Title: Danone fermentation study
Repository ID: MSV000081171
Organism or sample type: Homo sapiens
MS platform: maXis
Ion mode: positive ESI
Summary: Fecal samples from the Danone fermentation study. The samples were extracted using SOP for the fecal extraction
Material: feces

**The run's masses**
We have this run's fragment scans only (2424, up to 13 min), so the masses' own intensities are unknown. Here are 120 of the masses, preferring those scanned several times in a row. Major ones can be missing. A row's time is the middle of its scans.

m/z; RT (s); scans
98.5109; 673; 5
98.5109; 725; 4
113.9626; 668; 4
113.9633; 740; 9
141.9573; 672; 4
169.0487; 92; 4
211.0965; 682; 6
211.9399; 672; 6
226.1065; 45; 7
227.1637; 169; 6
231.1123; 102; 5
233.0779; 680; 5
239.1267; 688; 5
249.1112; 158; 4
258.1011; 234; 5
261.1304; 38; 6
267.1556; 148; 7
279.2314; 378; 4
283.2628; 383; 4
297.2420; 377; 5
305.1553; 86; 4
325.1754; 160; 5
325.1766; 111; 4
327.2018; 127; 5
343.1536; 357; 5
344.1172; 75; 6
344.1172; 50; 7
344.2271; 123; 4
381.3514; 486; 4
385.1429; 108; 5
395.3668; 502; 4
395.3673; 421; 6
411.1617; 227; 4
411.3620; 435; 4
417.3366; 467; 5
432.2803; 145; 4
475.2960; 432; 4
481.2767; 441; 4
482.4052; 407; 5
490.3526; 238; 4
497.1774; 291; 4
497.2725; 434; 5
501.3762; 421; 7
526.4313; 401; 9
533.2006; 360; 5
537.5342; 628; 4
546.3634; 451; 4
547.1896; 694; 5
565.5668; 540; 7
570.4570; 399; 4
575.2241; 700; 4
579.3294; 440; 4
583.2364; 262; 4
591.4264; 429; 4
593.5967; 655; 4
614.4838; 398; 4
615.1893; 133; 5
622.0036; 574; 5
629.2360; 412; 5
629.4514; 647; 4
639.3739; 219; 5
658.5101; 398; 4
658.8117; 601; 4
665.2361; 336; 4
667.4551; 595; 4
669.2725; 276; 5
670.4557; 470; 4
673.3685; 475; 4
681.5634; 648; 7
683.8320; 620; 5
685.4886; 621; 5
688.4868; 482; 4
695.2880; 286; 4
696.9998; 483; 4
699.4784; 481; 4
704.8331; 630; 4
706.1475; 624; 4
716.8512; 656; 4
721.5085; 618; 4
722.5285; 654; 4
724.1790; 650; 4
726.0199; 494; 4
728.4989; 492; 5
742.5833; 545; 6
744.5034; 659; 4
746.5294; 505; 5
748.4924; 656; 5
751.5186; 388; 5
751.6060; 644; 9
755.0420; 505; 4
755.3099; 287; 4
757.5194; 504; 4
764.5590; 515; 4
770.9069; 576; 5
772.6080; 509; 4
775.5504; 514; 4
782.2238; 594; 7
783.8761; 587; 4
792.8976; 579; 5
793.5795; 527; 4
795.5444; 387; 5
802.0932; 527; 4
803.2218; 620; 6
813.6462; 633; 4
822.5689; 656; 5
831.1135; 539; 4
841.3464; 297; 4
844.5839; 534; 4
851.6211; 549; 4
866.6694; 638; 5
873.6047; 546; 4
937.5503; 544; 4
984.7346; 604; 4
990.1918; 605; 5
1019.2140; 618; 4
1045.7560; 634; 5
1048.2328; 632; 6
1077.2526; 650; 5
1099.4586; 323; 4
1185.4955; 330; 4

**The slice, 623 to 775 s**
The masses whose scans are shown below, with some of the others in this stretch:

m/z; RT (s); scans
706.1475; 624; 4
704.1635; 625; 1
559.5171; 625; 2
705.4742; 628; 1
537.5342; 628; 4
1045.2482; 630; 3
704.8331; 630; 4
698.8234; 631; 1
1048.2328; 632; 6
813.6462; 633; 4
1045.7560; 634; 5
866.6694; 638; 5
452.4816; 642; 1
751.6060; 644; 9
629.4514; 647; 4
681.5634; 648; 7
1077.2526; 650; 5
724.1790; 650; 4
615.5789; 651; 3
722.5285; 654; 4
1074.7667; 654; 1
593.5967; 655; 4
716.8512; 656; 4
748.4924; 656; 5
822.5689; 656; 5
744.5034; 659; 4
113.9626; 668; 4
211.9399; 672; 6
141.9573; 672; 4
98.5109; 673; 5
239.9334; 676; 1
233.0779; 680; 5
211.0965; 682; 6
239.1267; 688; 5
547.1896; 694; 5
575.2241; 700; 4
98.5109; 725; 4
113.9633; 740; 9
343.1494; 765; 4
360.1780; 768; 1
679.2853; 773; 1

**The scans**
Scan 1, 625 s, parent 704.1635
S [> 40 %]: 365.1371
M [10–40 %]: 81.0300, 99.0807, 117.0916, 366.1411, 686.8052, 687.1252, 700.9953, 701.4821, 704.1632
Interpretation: By mass alone: 117.0916 C6H13O2+, 99.0807 C6H11O+.

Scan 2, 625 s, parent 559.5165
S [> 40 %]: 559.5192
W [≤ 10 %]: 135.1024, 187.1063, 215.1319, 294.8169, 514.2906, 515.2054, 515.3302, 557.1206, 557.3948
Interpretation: Ion formula C34H68N2NaO2+; adduct and structure open. Another ion of the same compound would help confirm this.

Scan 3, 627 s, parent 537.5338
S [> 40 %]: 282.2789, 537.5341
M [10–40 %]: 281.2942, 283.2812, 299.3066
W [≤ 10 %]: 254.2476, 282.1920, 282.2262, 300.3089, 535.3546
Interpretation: Tentatively N-[2-(hexadecanoylamino)ethyl]hexadecanamide, CCCCCCCCCCCCCCCC(=O)NCCNC(=O)CCCCCCCCCCCCCCC or a related isomer (C34H68N2O2, [M+H]+). This scan alone may not settle the call. Confidence 0.70.
Annotated peaks:
- m/z 537.5341 precursor
- m/z 299.3066 C18H39N2O+
- m/z 282.2789 C18H36NO+
- m/z 281.2942 C18H37N2+

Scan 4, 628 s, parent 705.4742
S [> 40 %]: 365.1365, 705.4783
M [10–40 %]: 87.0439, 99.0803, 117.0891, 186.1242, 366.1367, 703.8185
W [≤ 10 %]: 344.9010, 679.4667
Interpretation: By mass alone: 87.0439 C4H7O2+.

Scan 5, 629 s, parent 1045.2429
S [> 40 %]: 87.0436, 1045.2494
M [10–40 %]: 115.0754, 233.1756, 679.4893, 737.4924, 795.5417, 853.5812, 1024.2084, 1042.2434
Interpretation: By mass alone: 115.0754 C6H11O2+, 87.0436 C4H7O2+.

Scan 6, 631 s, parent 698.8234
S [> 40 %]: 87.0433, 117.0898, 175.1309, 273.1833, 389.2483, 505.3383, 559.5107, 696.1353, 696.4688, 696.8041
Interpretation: By mass alone: 87.0433 C4H7O2+.

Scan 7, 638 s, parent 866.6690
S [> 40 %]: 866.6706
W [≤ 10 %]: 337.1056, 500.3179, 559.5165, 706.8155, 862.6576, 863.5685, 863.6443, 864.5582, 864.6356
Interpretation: Ion formula probably C48H93NNaO10+. Another ion of the same compound would help confirm this.

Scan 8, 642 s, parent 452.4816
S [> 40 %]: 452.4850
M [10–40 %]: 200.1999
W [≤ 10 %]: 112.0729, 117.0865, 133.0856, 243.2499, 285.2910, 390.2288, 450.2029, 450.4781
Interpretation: Likely formula C30H61NO ([M+H]+, ion C30H62NO+).

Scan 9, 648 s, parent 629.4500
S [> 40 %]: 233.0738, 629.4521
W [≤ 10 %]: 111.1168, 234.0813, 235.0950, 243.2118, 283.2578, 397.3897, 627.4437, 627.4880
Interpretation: Ion formula probably C37H61N2O6+. This scan alone may not settle the call.

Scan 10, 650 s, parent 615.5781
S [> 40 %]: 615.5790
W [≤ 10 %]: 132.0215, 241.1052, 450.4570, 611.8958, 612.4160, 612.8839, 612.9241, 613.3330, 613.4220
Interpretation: Ion formula probably C38H76N2NaO2+. Another ion of the same compound would help confirm this.

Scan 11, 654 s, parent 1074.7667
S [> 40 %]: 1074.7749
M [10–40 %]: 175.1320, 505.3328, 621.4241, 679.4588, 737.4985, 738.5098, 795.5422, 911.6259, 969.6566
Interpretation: Unknown.

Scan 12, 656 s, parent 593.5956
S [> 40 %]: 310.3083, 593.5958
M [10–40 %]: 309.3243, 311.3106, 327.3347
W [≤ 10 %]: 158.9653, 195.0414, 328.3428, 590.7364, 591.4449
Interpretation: Likely CCCCCCCCCCCCCCCCCC(=O)NCCNC(=O)CCCCCCCCCCCCCCCCC or a close isomer (C38H76N2O2, [M+H]+). Confidence 0.73.
Annotated peaks:
- m/z 593.5958 precursor
- m/z 327.3347 C20H43N2O+
- m/z 310.3083 C20H40NO+
- m/z 309.3243 C20H41N2+

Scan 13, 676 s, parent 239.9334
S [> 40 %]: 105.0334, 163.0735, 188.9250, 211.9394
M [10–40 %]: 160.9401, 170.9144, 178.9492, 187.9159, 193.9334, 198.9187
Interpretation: Likely inorganic or metal-containing ion. Confidence 0.65.

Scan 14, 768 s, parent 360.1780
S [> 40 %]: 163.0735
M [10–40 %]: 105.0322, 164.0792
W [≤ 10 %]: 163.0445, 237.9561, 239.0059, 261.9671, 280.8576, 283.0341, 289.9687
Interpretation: Ion formula C20H26NO5+; adduct and structure open. This scan alone may not settle the call. Some main peaks are unassigned, so the spectrum may be mixed.

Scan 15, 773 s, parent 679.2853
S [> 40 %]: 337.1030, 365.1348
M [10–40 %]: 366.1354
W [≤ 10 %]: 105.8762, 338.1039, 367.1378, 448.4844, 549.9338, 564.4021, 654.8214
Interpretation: Ranked ion formulas (unconfirmed): C36H43N2O11+ 0.08.

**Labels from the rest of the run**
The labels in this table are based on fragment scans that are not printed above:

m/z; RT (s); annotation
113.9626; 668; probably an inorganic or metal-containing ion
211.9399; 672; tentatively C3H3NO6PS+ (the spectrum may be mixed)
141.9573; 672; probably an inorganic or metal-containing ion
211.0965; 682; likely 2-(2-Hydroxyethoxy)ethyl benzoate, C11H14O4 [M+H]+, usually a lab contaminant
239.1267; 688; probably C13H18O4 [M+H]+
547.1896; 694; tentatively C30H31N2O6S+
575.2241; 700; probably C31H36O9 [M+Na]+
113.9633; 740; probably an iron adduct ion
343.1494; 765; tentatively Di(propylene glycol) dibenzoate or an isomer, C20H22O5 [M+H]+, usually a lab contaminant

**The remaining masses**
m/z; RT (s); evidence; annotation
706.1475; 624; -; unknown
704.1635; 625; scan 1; unknown
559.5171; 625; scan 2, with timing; probably [M+Na]+ of the molecule that gives 537.5342 (tentatively N-[2-(hexadecanoylamino)ethyl]hexadecanamide or an isomer), usually a lab contaminant
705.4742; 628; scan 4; unknown
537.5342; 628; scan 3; tentatively N-[2-(hexadecanoylamino)ethyl]hexadecanamide or an isomer, C34H68N2O2 [M+H]+, usually a lab contaminant
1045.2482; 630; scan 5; unknown
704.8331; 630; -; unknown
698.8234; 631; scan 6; unknown
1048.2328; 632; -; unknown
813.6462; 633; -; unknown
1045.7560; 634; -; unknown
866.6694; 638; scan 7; tentatively C48H93NNaO10+
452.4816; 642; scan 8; probably C30H61NO [M+H]+
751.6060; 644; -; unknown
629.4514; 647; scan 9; tentatively C37H61N2O6+
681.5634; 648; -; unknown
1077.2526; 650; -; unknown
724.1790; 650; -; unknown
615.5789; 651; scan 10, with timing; probably [M+Na]+ of the molecule that gives 593.5967 (C38H76N2O2), usually a lab contaminant
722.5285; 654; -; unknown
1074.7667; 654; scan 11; unknown
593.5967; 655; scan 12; likely CCCCCCCCCCCCCCCCCC(=O)NCCNC(=O)CCCCCCCCCCCCCCCCC or an isomer, C38H76N2O2 [M+H]+, usually a lab contaminant
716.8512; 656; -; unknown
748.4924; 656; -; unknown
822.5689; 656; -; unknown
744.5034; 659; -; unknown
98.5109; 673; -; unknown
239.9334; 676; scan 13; probably an inorganic or metal-containing ion
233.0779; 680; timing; probably [M+Na]+ of the molecule that gives 211.0965 (likely 2-(2-Hydroxyethoxy)ethyl benzoate), usually a lab contaminant
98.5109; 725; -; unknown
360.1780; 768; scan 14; probably C20H26NO5+ (the spectrum may be mixed)
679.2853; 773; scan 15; unknown

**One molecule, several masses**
- At 628 s, 2 masses probably come from one molecule, tentatively N-[2-(hexadecanoylamino)ethyl]hexadecanamide or an isomer (C34H68N2O2), usually a lab contaminant: 537.5342 [M+H]+ and 559.5171 [M+Na]+.
- At 655 s, 2 masses probably come from one molecule, likely CCCCCCCCCCCCCCCCCC(=O)NCCNC(=O)CCCCCCCCCCCCCCCCC or an isomer (C38H76N2O2), usually a lab contaminant: 593.5967 [M+H]+ and 615.5789 [M+Na]+.
- At 682 s, 2 masses probably come from one molecule, likely 2-(2-Hydroxyethoxy)ethyl benzoate (C11H14O4), usually a lab contaminant: 211.0965 [M+H]+ and 233.0779 [M+Na]+.